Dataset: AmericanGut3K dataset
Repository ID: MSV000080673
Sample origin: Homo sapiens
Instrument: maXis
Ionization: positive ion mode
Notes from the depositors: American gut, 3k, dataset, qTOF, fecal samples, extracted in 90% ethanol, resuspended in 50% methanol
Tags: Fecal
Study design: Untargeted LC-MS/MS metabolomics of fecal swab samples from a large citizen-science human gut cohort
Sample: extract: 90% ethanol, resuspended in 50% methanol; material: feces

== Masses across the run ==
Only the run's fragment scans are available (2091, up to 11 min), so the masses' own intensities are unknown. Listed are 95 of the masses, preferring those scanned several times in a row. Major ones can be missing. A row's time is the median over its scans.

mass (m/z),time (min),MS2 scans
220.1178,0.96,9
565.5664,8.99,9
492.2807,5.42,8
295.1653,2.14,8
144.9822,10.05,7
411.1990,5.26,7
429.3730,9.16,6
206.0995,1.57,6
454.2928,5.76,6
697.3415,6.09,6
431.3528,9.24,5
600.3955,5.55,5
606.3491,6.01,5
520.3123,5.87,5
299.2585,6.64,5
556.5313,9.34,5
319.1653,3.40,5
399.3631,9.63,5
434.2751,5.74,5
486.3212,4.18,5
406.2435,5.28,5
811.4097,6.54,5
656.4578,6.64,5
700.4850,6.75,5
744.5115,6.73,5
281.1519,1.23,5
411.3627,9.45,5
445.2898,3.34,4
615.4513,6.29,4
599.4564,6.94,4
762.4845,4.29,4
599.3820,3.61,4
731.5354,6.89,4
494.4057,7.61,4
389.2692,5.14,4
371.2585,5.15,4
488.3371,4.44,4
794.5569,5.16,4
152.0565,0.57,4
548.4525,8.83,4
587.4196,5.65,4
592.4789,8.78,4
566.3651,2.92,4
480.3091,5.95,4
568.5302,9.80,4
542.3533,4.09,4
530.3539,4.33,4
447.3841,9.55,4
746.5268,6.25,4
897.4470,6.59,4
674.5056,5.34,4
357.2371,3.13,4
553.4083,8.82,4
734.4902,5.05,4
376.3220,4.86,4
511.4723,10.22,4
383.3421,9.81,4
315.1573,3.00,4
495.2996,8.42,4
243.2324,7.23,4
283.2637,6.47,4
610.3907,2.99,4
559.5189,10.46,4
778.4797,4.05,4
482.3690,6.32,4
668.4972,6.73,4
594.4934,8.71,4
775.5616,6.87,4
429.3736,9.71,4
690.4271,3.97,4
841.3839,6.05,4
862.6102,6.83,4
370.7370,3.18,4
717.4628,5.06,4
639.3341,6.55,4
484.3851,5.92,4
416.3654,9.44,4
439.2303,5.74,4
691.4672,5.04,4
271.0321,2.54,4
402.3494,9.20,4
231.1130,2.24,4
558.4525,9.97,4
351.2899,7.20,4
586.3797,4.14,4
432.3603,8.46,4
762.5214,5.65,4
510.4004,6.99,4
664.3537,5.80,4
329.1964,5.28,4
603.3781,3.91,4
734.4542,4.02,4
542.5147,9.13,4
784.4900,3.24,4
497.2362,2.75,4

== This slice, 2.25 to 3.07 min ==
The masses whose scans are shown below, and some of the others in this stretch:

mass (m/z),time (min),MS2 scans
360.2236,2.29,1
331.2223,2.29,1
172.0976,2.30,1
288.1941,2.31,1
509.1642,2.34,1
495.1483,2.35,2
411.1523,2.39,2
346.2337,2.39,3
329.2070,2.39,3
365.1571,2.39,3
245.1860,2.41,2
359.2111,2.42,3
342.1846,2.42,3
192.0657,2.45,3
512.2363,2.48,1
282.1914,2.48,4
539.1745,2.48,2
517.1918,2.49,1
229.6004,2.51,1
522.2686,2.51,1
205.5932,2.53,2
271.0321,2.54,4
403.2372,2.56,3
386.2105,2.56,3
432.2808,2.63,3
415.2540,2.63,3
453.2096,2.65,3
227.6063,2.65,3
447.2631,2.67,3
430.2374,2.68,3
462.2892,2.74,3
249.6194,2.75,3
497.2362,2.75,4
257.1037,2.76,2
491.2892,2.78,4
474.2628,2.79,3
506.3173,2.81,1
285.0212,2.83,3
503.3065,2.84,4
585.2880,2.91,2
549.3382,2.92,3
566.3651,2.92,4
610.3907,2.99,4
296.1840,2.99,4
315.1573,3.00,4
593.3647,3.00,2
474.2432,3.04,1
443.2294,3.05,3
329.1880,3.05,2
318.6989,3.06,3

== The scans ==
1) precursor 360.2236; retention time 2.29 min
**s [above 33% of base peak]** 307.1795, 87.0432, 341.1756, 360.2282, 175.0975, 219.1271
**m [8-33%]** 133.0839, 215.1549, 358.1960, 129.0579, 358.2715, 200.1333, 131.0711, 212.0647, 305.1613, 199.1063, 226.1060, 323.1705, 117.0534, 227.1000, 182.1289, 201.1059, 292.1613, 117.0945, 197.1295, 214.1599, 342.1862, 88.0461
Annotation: Losses from the precursor: C5H8 to 292.1613. By mass alone: 117.0534 C5H9O3+, 87.0432 C4H7O2+.

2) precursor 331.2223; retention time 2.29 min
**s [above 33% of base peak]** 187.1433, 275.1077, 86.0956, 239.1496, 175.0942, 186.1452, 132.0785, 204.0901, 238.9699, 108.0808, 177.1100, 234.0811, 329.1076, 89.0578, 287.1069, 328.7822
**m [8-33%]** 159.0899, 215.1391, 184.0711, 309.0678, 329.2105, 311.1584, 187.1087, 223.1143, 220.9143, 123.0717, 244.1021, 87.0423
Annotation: By mass alone: 108.0808 C7H10N+, 86.0956 C5H12N+.

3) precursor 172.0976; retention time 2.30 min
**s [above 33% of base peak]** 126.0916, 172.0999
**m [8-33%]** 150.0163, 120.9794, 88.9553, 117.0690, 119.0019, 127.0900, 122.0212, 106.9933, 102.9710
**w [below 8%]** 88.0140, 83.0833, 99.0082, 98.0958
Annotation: Likely formula C8H13NO3 ([M+H]+, ion C8H14NO3+). (p = 0.80).
Structure candidates for C8H13NO3 [M+H]+, most likely first:
Levetiracetam acid, CCC(C(=O)O)N1CCCC1=O, p=0.38
other, p=0.62
Peaks:
126.0916 = C7H12NO+ (loss of CH2O2)
99.0082 = C4H3O3+ (loss of C4H11N)
98.0958 = C6H12N+ (loss of C2H2O3)

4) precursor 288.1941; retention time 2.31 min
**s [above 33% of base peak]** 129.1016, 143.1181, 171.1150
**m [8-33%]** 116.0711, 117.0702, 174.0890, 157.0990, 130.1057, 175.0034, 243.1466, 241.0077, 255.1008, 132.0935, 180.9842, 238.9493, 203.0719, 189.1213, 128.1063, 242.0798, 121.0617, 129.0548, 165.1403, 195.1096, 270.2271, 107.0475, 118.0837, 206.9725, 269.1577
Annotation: By mass alone: 117.0702 C9H9+, 116.0711 C5H10NO2+.

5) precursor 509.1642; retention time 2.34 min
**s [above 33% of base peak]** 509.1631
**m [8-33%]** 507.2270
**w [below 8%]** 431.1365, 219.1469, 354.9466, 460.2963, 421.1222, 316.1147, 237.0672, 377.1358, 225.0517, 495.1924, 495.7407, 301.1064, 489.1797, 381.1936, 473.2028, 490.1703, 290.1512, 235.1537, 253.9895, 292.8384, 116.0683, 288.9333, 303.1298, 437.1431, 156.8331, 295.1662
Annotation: Tentative composition C22H30NaO12+. This scan alone may not settle the call.

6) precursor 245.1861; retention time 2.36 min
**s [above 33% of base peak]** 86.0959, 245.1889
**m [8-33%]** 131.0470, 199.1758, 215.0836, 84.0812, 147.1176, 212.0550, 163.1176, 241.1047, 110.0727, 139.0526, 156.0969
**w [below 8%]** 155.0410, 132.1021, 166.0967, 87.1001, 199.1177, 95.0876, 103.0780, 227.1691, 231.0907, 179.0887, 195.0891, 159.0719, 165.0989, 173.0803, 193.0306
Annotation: Likely formula C12H24N2O3 ([M+H]+, ion C12H25N2O3+). (p = 0.92).
Structure candidates for C12H24N2O3 [M+H]+, most likely first:
Leucylleucine, CC(C)CC(N)C(=O)NC(CC(C)C)C(=O)O, p=0.16
H-Leu-Ile-OH, CCC(C)C(NC(=O)C(N)CC(C)C)C(=O)O, p=0.11
H-Ile-Leu-OH, CCC(C)C(N)C(=O)NC(CC(C)C)C(=O)O, p=0.03
other, p=0.70
Peaks:
132.1021 = C6H14NO2+ (loss of C6H11NO)
86.0959 = C5H12N+ (loss of C7H13NO3)
84.0812 = C5H10N+ (loss of C7H15NO3)

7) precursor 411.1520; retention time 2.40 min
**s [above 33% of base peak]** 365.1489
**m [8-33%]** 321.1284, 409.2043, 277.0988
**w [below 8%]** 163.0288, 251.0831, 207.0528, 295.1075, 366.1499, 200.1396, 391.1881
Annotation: Tentative composition C22H23N2O6+. This scan alone may not settle the call. (p = 0.57).
Structure candidates for C22H22N2O6 [M+H]+, most likely first:
COc1cccc(C2NC(Cc3ccccc3)(C(=O)O)C3C(=O)N(C)C(=O)C23)c1O, p=0.10
CCC1(C(=O)O)NC(c2cccc(OC)c2O)C2C(=O)N(c3ccccc3)C(=O)C21, p=0.09
other, p=0.81
Peaks:
365.1489 = C21H21N2O4+ (loss of CH2O2)
295.1075 = C17H15N2O3+ (loss of C5H8O3)

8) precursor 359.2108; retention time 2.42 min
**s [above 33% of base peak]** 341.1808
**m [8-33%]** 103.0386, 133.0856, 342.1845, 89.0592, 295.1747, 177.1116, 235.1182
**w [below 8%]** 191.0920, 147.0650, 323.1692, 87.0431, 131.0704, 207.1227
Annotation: Probably not a sample metabolite as such: magnesium adduct ion, MgC17H35O4S+. (p = 0.81)

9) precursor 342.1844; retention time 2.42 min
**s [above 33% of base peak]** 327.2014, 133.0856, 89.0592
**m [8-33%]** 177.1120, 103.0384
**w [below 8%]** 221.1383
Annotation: Probably not a sample metabolite as such: magnesium adduct ion, MgC18H28N3S+. (p = 0.64)

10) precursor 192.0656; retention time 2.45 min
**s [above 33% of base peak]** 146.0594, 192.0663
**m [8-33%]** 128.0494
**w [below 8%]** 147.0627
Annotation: Likely formula C10H9NO3 ([M+H]+, ion C10H10NO3+). This scan alone may not settle the call. (p = 0.93).
Structure candidates for C10H9NO3 [M+H]+, most likely first:
(2-oxo-2,3-dihydro-1H-indol-3-yl)acetic acid, O=C(O)CC1C(O)=Nc2ccccc21, p=0.20
3-oxo-2,4-dihydro-1H-quinoline-2-carboxylic acid, O=C(O)C1Nc2ccccc2CC1=O, p=0.06
2-oxo-1,2,3,4-tetrahydroquinoline-4-carboxylic acid, O=C(O)C1CC(O)=Nc2ccccc21, p=0.03
5-hydroxyindole-3-acetic acid, O=C(O)Cc1c[nH]c2ccc(O)cc12, p=0.03
other, p=0.68
Peaks:
192.0663 = C10H10NO3+ (precursor)
146.0594 = C9H8NO+ (loss of CH2O2)
128.0494 = C9H6N+ (loss of CH2O2 + H2O)

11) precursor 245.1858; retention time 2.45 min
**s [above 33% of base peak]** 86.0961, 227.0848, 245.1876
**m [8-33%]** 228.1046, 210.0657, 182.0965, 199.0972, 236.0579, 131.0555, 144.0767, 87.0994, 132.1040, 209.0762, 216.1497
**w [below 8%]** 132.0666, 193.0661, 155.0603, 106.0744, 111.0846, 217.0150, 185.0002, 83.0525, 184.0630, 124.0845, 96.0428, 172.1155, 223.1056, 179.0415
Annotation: [M+H]+ of C12H24N2O3; a weak lead is Leucylleucine, CC(C)CC(N)C(=O)NC(CC(C)C)C(=O)O or something close to it. (p = 0.55).
Structure candidates for C12H24N2O3 [M+H]+, most likely first:
Leucylleucine, CC(C)CC(N)C(=O)NC(CC(C)C)C(=O)O, p=0.17
H-Leu-Ile-OH, CCC(C)C(NC(=O)C(N)CC(C)C)C(=O)O, p=0.06
2-[[(2S)-2-amino-4-methylpentanoyl]amino]hexanoic acid, CCCCC(NC(=O)C(N)CC(C)C)C(=O)O, p=0.05
other, p=0.72
Peaks:
245.1876 = C12H25N2O3+ (precursor)
86.0961 = C5H12N+ (loss of C7H13NO3)

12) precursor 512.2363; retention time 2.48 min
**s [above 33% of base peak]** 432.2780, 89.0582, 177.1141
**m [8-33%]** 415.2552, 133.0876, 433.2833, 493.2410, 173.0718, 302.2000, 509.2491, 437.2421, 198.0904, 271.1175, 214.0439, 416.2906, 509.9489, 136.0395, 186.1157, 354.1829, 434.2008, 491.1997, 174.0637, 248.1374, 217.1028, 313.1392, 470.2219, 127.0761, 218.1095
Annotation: Tentative composition C18H42NO13S+. This scan alone may not settle the call.

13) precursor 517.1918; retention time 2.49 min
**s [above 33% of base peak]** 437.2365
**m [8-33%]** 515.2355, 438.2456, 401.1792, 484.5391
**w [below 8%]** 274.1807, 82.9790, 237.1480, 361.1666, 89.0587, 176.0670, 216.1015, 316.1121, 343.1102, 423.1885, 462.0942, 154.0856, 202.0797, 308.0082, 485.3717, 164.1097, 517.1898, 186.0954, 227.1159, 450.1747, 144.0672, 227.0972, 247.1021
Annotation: Losses from the precursor: SO3 to 437.2365. By mass alone: 89.0587 C4H9O2+.

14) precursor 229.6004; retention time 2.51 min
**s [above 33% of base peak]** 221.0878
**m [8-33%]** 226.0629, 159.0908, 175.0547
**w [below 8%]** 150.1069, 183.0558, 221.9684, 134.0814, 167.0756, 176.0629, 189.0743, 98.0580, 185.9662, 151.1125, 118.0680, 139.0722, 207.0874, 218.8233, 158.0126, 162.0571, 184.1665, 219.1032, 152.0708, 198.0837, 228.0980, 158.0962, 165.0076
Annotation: Unassigned.

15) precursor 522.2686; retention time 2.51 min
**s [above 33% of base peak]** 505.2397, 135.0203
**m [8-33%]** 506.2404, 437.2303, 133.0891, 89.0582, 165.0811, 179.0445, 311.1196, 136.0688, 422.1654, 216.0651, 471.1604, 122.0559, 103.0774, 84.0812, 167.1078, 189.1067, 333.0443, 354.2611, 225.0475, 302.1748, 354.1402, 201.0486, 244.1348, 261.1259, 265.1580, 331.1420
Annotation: Losses from the precursor: NH3 to 505.2397. By mass alone: 84.0812 C5H10N+.

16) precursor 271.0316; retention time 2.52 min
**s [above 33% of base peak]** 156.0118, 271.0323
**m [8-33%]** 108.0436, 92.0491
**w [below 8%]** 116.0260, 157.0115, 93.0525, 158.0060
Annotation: Neutral formula C9H10N4O2S2 ([M+H]+); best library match sulfamethizole, SMILES Cc1nnc(NS(=O)(=O)c2ccc(N)cc2)s1. Stereochemistry is not determined.
Peaks:
271.0323 = C9H11N4O2S2+ (precursor)
156.0118 = C6H6NO2S+ from *S(=O)(=O)c1ccc(N)cc1
108.0436 = C6H6NO+ (loss of C3H5N3OS2)
92.0491 = C6H6N+ from *c1ccc(N)cc1

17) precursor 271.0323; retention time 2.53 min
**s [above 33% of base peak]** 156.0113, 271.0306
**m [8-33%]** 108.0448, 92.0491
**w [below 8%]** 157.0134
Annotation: Level 2: sulfamethizole | C9H10N4O2S2 | [M+H]+ | Cc1nnc(NS(=O)(=O)c2ccc(N)cc2)s1.
Peaks:
271.0306 = C9H11N4O2S2+ (precursor)
156.0113 = C6H6NO2S+ from *S(=O)(=O)c1ccc(N)cc1
108.0448 = C6H6NO+ (loss of C3H5N3OS2)
92.0491 = C6H6N+ from *c1ccc(N)cc1

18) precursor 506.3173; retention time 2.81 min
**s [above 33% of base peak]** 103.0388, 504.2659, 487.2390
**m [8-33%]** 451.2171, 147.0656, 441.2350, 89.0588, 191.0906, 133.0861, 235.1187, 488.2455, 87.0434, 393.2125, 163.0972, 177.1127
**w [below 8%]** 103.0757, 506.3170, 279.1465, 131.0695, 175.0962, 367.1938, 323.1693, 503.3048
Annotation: Likely formula C21H44O12 ([M+NH4]+, ion C21H48NO12+). (p = 0.95).
Peaks:
506.3170 = C21H48NO12+ (precursor)
393.2125 = C18H33O9+
235.1187 = C13H17NO3+•
191.0906 = C8H15O5+
177.1127 = C8H17O4+
175.0962 = C8H15O4+
147.0656 = C6H11O4+
131.0695 = C6H11O3+
103.0757 = C5H11O2+
103.0388 = C4H7O3+
89.0588 = C4H9O2+
87.0434 = C4H7O2+

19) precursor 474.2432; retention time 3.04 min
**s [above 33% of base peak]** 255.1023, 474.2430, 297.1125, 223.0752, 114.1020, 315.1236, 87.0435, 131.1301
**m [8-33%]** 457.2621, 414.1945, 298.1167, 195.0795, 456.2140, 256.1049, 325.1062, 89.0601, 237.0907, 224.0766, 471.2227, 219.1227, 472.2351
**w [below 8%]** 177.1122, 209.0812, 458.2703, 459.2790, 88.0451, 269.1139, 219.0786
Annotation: By mass alone: 114.1020 C5H12N3+, 89.0601 C4H9O2+, 87.0435 C4H7O2+.

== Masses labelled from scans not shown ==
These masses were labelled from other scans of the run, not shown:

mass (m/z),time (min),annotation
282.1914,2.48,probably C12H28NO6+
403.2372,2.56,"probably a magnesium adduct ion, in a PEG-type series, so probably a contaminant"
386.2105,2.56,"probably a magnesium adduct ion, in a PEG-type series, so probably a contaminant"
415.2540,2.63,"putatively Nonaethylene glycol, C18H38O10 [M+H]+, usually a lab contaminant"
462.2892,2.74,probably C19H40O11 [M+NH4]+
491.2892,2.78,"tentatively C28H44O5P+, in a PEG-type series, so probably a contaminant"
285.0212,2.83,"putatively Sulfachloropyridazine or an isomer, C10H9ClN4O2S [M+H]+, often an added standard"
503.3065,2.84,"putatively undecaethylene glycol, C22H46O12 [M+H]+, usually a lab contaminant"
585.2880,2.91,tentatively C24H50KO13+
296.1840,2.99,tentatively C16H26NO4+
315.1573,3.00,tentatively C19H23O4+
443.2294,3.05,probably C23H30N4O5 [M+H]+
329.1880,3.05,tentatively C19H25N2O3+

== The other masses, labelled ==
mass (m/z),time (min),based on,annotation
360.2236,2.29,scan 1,unassigned
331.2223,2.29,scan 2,unassigned
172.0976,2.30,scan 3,probably C8H13NO3 [M+H]+
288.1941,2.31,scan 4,unassigned
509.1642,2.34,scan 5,tentatively C22H30NaO12+
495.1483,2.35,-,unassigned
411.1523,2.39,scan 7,tentatively C22H23N2O6+
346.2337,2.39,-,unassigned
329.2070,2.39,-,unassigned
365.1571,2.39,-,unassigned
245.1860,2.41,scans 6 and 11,"tentatively Leucylleucine or an isomer, C12H24N2O3 [M+H]+"
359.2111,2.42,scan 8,"probably a magnesium adduct ion, in a PEG-type series, so probably a contaminant"
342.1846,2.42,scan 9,"probably a magnesium adduct ion, in a PEG-type series, so probably a contaminant"
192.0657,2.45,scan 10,probably C10H9NO3 [M+H]+
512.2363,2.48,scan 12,tentatively C18H42NO13S+
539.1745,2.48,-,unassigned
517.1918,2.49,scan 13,unassigned
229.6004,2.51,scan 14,unassigned
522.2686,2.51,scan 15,unassigned
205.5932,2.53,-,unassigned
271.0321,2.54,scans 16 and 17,"putatively sulfamethizole, C9H10N4O2S2 [M+H]+, often an added standard"
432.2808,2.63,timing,"probably [M+NH4]+ of the molecule that gives 415.2540 (putatively Nonaethylene glycol), usually a lab contaminant"
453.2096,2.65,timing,"probably [M+K]+ of the molecule that gives 415.2540 (putatively Nonaethylene glycol), usually a lab contaminant"
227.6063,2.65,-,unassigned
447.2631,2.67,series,"probably a PEG-type polymer or detergent, in a series 44.026 Da apart in neutral mass"
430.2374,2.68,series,"probably a PEG-type polymer or detergent, in a series 44.026 Da apart in neutral mass"
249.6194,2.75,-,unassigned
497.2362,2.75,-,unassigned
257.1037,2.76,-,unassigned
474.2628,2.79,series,"probably a PEG-type polymer or detergent, in a series 44.026 Da apart in neutral mass"
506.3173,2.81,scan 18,probably C21H44O12 [M+NH4]+
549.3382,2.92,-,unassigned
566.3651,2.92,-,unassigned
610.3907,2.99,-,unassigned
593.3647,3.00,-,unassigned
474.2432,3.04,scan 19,unassigned
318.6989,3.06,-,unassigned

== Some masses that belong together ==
- At 2.63 min, 3 masses probably come from one molecule, putatively Nonaethylene glycol (C18H38O10), usually a lab contaminant: 415.2540 [M+H]+, 432.2808 [M+NH4]+ and 453.2096 [M+K]+.